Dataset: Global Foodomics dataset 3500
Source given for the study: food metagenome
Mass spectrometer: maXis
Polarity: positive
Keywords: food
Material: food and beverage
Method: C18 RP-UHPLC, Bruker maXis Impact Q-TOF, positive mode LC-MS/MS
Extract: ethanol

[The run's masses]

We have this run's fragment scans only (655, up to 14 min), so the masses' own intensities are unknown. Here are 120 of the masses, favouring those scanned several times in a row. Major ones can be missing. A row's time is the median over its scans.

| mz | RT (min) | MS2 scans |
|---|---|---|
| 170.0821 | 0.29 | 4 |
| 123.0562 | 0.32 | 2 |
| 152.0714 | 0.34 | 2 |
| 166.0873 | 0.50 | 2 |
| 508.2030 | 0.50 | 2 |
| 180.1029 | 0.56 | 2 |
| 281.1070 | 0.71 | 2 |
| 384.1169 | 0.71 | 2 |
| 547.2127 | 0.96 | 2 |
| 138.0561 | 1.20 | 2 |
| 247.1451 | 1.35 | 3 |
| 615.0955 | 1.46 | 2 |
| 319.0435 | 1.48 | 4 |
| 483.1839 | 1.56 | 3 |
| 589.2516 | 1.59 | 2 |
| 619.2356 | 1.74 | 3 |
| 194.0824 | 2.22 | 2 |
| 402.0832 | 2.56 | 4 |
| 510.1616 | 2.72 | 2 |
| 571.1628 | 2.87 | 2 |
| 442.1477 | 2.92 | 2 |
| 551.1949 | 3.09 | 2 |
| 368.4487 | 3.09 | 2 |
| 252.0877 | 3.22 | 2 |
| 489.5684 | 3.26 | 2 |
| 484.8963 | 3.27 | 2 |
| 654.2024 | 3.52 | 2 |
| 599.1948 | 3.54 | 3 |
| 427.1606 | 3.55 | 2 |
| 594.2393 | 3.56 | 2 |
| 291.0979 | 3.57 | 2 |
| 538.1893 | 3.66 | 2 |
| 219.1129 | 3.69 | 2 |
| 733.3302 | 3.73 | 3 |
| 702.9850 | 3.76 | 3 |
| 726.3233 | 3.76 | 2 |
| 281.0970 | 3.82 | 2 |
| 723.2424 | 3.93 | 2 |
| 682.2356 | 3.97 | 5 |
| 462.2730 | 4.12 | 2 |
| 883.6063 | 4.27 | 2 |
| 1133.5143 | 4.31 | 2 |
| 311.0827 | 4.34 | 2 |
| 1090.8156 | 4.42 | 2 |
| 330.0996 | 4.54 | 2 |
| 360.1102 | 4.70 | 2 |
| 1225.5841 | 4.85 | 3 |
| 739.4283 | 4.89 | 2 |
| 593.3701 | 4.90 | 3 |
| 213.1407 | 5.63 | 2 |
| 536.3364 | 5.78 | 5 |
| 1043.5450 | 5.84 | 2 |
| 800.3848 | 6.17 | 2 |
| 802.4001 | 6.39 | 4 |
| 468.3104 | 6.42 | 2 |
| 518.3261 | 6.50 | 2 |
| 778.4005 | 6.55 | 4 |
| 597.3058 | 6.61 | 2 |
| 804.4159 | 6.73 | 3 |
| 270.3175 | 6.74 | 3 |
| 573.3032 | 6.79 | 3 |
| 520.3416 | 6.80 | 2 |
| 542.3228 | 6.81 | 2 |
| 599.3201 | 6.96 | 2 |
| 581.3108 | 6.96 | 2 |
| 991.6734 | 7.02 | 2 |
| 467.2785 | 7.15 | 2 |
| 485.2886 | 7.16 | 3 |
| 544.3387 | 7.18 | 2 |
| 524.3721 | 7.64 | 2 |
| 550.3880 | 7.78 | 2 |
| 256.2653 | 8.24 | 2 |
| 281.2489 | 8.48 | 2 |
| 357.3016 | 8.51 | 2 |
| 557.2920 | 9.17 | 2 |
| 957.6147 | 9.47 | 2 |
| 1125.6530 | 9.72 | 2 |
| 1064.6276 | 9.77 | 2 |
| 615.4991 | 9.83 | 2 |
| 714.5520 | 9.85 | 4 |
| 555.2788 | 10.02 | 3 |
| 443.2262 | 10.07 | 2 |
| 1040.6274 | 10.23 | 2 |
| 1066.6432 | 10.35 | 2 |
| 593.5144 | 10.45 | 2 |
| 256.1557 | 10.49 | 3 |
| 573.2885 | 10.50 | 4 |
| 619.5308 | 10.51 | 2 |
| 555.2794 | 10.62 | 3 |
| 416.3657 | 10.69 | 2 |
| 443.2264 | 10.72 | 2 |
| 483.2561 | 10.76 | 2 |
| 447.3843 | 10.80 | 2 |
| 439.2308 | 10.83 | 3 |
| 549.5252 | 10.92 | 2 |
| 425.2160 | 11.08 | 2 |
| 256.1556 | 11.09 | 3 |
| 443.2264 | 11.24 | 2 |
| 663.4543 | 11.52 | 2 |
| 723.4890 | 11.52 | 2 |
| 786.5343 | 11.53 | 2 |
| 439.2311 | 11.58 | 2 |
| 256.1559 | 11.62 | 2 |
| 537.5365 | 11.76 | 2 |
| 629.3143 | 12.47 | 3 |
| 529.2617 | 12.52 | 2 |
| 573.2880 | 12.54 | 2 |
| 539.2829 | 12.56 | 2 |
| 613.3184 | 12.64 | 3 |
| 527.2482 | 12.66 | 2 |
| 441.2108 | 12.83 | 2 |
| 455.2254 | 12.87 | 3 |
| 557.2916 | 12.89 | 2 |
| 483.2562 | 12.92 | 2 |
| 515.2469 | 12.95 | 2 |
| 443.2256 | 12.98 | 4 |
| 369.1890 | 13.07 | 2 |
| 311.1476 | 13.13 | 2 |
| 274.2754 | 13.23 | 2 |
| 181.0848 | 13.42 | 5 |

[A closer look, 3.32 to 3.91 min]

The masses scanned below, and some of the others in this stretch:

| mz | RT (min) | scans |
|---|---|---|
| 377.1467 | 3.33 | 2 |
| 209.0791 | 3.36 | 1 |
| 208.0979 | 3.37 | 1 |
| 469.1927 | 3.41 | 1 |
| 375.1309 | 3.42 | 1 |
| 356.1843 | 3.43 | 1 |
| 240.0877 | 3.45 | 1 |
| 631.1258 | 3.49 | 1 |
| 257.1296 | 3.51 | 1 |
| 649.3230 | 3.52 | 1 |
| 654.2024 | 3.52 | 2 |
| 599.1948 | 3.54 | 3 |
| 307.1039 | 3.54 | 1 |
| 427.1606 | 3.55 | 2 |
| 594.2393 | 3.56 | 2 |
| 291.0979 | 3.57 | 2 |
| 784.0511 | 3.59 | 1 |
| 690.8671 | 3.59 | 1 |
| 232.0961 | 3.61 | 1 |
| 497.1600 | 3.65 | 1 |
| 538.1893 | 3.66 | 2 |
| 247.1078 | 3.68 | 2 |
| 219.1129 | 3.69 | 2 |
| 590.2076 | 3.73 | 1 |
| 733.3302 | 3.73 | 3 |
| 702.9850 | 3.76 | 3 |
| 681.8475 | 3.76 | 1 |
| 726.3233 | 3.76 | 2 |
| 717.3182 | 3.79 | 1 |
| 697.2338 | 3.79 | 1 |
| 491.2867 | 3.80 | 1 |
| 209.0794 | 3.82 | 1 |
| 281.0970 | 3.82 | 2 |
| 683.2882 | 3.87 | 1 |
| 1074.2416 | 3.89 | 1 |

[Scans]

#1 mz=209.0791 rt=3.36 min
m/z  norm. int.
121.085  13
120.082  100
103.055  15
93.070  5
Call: No confident match or formula.

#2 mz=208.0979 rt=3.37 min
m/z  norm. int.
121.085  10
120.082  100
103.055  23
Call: Putatively N-acetylphenylalanine (C11H13NO3, [M+H]+): CC(O)=NC(Cc1ccccc1)C(=O)O. Compound class: Carboxylic acids and derivatives.
Assigned peaks: 103.055 C8H7+ | 120.082 C8H10N+ phenylalanine immonium

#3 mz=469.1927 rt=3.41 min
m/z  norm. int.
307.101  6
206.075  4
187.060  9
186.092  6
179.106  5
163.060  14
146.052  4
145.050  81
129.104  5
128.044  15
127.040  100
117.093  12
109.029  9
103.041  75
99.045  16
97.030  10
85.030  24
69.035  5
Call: Ion C19H33O13+, likely [M+H]+ of C19H32O13; structure open. Class: Saccharolipids.
Assigned peaks: 85.030 C4H5O2+ | 97.030 C5H5O2+ | 99.045 C5H7O2+ | 103.041 C4H7O3+ | 109.029 C6H5O2+ | 117.093 C6H13O2+ | 127.040 C6H7O3+ | 145.050 C6H9O4+ | 163.060 C6H11O5+

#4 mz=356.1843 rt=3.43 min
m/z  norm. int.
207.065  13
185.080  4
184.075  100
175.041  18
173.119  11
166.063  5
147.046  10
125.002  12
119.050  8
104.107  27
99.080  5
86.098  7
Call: Probably LPC 6:0, C14H30NO7P, as [M+H]+.
Assigned peaks: 86.098 C5H12N+ | 104.107 C5H14NO+ | 119.050 C8H7O+ | 125.002 C2H6O4P+ | 147.046 C9H7O2+ | 166.063 C5H13NO3P+ | 173.119 C9H17O3+ | 175.041 C10H7O3+ | 184.075 C5H15NO4P+

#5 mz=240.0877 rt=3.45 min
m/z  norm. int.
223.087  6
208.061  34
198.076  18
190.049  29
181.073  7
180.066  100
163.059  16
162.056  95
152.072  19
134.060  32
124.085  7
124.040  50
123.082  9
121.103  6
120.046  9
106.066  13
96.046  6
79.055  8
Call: Ion C11H14NO5+, likely [M+H]+ of C11H13NO5; structure open.
Assigned peaks: 79.055 C6H7+ | 96.046 C5H6NO+ | 106.066 C7H8N+ | 120.046 C7H6NO+ | 121.103 C9H13+ | 124.040 C6H6NO2+ | 134.060 C8H8NO+ | 152.072 C8H10NO2+ loss of C3H4O3 | 162.056 C9H8NO2+ loss of C2H6O3 | 180.066 C9H10NO3+ loss of C2H4O2 | 208.061 C10H10NO4+ loss of CH4O

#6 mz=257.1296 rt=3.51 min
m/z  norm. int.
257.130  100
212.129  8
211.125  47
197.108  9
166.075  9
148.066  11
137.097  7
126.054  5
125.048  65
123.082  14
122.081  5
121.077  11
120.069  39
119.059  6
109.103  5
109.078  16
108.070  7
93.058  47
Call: The ion is C15H17N2O2+. Class: Carboxylic acids and derivatives.
Assigned peaks: 93.058 C6H7N+• | 108.070 C6H8N2+• | 109.078 C6H9N2+ | 120.069 C7H8N2+• | 121.077 C7H9N2+ | 125.048 C6H7NO2+• | 137.097 C9H13O+ | 166.075 C8H10N2O2+• | 197.108 C13H13N2+ loss of C2H4O2 | 211.125 C14H15N2+ loss of CH2O2 | 257.130 C15H17N2O2+ precursor

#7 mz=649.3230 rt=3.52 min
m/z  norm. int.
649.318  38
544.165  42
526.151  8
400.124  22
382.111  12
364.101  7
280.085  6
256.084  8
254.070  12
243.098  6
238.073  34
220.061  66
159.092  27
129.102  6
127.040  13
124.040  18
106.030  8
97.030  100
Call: Fragments with one fitting formula: 97.030 C5H5O2+.

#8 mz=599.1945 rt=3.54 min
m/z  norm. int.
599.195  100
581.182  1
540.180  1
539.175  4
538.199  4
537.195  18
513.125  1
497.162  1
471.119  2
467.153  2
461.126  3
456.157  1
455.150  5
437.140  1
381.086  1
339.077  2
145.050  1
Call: Precursor loses C2H4O2 to 539.175, C5H8O4 to 467.153.

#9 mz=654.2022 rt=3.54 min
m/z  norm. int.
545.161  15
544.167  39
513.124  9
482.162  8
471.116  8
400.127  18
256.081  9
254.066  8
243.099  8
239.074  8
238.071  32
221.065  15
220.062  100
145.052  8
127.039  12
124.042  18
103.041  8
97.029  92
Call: Ion formula probably C29H36NO16+.
Assigned peaks: 97.029 C5H5O2+ | 103.041 C4H7O3+ | 127.039 C6H7O3+ | 220.062 C11H10NO4+ | 400.127 C17H22NO10+ | 471.116 C20H23O13+ | 544.167 C23H30NO14+ | 545.161 C26H27NO12+•

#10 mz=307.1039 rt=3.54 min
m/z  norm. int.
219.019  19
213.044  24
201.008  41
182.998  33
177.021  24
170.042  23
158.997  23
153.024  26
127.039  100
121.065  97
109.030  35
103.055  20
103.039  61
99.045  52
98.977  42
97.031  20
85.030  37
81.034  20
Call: The ion is C12H19O9+.
Assigned peaks: 81.034 C5H5O+ | 85.030 C4H5O2+ | 99.045 C5H7O2+ | 103.039 C4H7O3+ | 103.055 C8H7+ | 109.030 C6H5O2+ | 121.065 C8H9O+ | 127.039 C6H7O3+ | 177.021 C9H5O4+
Ranked candidates: CC(O)(CC(=O)O)CC(=O)OC(=O)CC(C)(O)CC(=O)O as [M+H]+: 16% | CC(O)(CC(=O)O)CC(=O)OCC1OC(O)C(O)C(O)C1O as [M+H-H2O]+: 13% | CC(O)(CC(=O)O)CC(=O)OC(C)(CC(=O)O)CC(=O)O as [M+H]+: 10% | other: 61%

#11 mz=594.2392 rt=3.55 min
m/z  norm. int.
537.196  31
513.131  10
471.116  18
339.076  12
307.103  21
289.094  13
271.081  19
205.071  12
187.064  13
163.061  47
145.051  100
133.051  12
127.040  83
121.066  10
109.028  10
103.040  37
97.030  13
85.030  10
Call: Ion C25H40NO15+, likely [M+NH4]+ of C25H36O15; structure open.
Assigned peaks: 85.030 C4H5O2+ | 97.030 C5H5O2+ | 103.040 C4H7O3+ | 109.028 C6H5O2+ | 121.066 C8H9O+ | 127.040 C6H7O3+ | 133.051 C5H9O4+ | 145.051 C6H9O4+ | 163.061 C6H11O5+ | 187.064 C11H9NO2+• | 205.071 C8H13O6+ | 289.094 C12H17O8+ | 307.103 C12H19O9+

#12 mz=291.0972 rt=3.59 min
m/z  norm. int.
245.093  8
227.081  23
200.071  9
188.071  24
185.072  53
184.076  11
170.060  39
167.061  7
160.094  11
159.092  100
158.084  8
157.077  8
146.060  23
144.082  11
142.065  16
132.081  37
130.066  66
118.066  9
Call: The ion is C14H15N2O5+. Class: Carboxylic acids and derivatives.
Assigned peaks: 118.066 C8H8N+ | 130.066 C9H8N+ | 132.081 C9H10N+ | 144.082 C10H10N+ | 146.060 C9H8NO+ | 157.077 C10H9N2+ | 159.092 C10H11N2+ | 167.061 C11H7N2+ | 170.060 C11H8NO+ | 184.076 C12H10NO+ | 185.072 C11H9N2O+ | 227.081 C10H13NO5+• | 245.093 C13H13N2O3+ loss of CH2O2

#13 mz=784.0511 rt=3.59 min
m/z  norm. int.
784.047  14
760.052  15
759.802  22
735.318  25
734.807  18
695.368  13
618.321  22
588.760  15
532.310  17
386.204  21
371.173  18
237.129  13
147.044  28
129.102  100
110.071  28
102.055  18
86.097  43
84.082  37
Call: Fragments with one fitting formula: 102.055 C4H8NO2+, 86.097 C5H12N+, 84.082 C5H10N+. Commonly read as 86.097 (leucine or isoleucine immonium), 84.082 (lysine or pipecolate immonium), though other structures fit.

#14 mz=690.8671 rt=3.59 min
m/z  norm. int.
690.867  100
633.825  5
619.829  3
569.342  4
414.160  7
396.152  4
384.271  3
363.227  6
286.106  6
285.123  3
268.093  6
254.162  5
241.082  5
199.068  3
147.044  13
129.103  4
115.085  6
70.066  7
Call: Fragments with one fitting formula: 70.066 C4H8N+. Commonly read as 70.066 (proline immonium), though other structures fit.

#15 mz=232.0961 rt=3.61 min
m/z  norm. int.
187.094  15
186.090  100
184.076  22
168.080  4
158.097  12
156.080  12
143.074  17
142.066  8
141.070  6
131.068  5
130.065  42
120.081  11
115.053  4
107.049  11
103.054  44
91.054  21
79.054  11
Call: Precursor loses CH2O2 to 186.090, C2H2O3 to 158.097, C5H7NO3 to 103.054. Fragments with one fitting formula: 142.066 C10H8N+, 120.081 C8H10N+, 91.054 C7H7+, 79.054 C6H7+. Commonly read as 91.054 (benzyl or tropylium), though other structures fit.

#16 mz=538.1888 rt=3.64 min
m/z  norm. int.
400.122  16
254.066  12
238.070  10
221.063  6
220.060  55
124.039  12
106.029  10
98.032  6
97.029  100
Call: Candidate ion formulas, none certain: C27H33NNaO7S+ 0.13.

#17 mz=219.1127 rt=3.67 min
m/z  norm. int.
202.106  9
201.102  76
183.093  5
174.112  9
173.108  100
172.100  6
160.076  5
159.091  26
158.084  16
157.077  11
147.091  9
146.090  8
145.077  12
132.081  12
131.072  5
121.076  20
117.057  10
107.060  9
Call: Ion formula probably C12H15N2O2+. Another ion of the same compound would help confirm this.

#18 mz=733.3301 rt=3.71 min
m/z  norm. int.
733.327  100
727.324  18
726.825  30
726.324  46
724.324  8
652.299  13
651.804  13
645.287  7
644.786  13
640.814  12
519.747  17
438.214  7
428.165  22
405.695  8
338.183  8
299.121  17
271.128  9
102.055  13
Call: Fragments with one fitting formula: 102.055 C4H8NO2+.

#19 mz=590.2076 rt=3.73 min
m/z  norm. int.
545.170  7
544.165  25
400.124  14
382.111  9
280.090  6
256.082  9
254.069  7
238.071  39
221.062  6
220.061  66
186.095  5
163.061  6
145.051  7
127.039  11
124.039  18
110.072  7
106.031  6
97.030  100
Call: Fragments with one fitting formula: 110.072 C5H8N3+, 97.030 C5H5O2+.

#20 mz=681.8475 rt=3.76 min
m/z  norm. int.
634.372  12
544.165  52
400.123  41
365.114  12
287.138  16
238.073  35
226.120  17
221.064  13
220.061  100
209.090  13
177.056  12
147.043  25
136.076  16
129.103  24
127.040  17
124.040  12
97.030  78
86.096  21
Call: Fragments with one fitting formula: 86.096 C5H12N+. Commonly read as 86.096 (leucine or isoleucine immonium), though other structures fit.

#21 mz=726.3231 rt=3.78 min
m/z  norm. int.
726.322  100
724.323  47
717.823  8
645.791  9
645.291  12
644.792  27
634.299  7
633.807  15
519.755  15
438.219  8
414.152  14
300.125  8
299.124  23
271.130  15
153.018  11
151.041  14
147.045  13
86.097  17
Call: Fragments with one fitting formula: 86.097 C5H12N+. Commonly read as 86.097 (leucine or isoleucine immonium), though other structures fit.

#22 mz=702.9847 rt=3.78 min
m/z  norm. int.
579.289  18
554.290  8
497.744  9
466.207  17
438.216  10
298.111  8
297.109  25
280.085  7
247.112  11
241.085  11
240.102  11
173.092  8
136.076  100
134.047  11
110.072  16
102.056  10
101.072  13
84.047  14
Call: Fragments with one fitting formula: 102.056 C4H8NO2+, 101.072 C4H9N2O+.

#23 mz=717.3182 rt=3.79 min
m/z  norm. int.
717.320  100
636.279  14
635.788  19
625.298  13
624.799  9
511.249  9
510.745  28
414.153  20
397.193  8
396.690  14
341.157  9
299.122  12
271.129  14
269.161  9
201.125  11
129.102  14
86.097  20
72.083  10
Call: Fragments with one fitting formula: 86.097 C5H12N+. Commonly read as 86.097 (leucine or isoleucine immonium), though other structures fit.

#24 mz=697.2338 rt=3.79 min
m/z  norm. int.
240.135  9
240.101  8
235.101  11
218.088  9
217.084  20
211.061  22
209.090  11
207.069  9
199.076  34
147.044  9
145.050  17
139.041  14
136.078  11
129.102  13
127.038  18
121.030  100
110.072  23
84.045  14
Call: Fragments with one fitting formula: 139.041 C7H7O3+, 136.078 C8H10NO+, 110.072 C5H8N3+, 84.045 C4H6NO+. Commonly read as 110.072 (histidine immonium), though other structures fit.

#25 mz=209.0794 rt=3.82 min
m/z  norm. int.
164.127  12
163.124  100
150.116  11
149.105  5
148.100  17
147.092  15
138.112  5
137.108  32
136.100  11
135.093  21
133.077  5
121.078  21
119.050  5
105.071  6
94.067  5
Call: Fragments with one fitting formula: 135.093 C8H11N2+.

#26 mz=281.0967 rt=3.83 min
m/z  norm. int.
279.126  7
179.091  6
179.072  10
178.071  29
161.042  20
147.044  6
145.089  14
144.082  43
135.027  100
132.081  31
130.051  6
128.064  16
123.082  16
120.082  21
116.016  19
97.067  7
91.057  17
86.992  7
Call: Ion C13H17N2O3S+, likely [M+H]+ of C13H16N2O3S; structure open. Class: Carboxylic acids and derivatives.
Assigned peaks: 120.082 C8H10N+ | 128.064 C10H8+• | 130.051 C5H8NO3+ | 132.081 C9H10N+ | 135.027 C8H7S+ | 144.082 C10H10N+ | 147.044 C9H7O2+ | 178.071 C10H12NS+ | 179.091 C11H15S+
Ranked candidates for C13H16N2O3S [M+H]+: O=C(O)CNC(=O)C1CSC(Cc2ccccc2)N1 (in silico): 20% | other: 80%

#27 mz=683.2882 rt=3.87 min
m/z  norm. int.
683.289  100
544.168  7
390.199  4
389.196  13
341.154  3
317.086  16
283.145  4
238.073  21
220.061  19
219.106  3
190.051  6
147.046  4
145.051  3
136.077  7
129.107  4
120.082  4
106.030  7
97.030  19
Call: Fragments with one fitting formula: 120.082 C8H10N+, 97.030 C5H5O2+. Commonly read as 120.082 (phenylalanine immonium), though other structures fit.

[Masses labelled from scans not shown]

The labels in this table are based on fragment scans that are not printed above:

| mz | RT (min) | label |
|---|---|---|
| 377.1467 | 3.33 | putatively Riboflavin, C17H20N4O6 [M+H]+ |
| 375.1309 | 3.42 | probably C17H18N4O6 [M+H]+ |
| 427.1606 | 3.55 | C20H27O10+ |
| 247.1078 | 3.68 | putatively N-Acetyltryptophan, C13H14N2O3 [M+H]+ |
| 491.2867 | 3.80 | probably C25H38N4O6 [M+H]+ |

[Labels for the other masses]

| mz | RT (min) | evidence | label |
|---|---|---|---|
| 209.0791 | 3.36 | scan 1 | unknown |
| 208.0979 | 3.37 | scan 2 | putatively N-acetylphenylalanine, C11H13NO3 [M+H]+ |
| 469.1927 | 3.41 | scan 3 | probably C19H32O13 [M+H]+ |
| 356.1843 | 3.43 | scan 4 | likely LPC 6:0, C14H30NO7P [M+H]+ |
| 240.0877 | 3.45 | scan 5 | probably C11H13NO5 [M+H]+ |
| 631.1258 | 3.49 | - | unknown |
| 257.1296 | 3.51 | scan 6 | C15H17N2O2+ |
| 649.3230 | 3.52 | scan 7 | unknown |
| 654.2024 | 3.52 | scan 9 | tentatively C29H36NO16+ |
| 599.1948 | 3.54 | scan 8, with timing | probably [M+Na]+ of the molecule that gives 594.2393 (C25H36O15) |
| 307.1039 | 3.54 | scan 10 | C12H19O9+ |
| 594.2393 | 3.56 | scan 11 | probably C25H36O15 [M+NH4]+ |
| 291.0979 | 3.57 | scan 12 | C14H15N2O5+ |
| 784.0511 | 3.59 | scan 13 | unknown |
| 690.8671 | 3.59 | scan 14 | unknown |
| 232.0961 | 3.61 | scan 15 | unknown |
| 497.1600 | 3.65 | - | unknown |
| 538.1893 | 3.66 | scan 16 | unknown |
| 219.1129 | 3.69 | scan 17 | tentatively C12H15N2O2+ |
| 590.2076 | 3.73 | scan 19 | unknown |
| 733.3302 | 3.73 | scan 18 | unknown |
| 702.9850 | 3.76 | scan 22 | unknown |
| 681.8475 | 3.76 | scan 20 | unknown |
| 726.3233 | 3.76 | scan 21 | unknown |
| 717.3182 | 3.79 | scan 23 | unknown |
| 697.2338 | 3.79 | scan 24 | unknown |
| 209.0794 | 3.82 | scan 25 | unknown |
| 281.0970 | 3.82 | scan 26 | probably C13H16N2O3S [M+H]+ |
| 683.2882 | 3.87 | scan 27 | unknown |
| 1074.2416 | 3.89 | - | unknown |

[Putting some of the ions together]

- At 3.56 min, 2 masses probably come from one molecule, C25H36O15: 594.2393 [M+NH4]+ and 599.1948 [M+Na]+.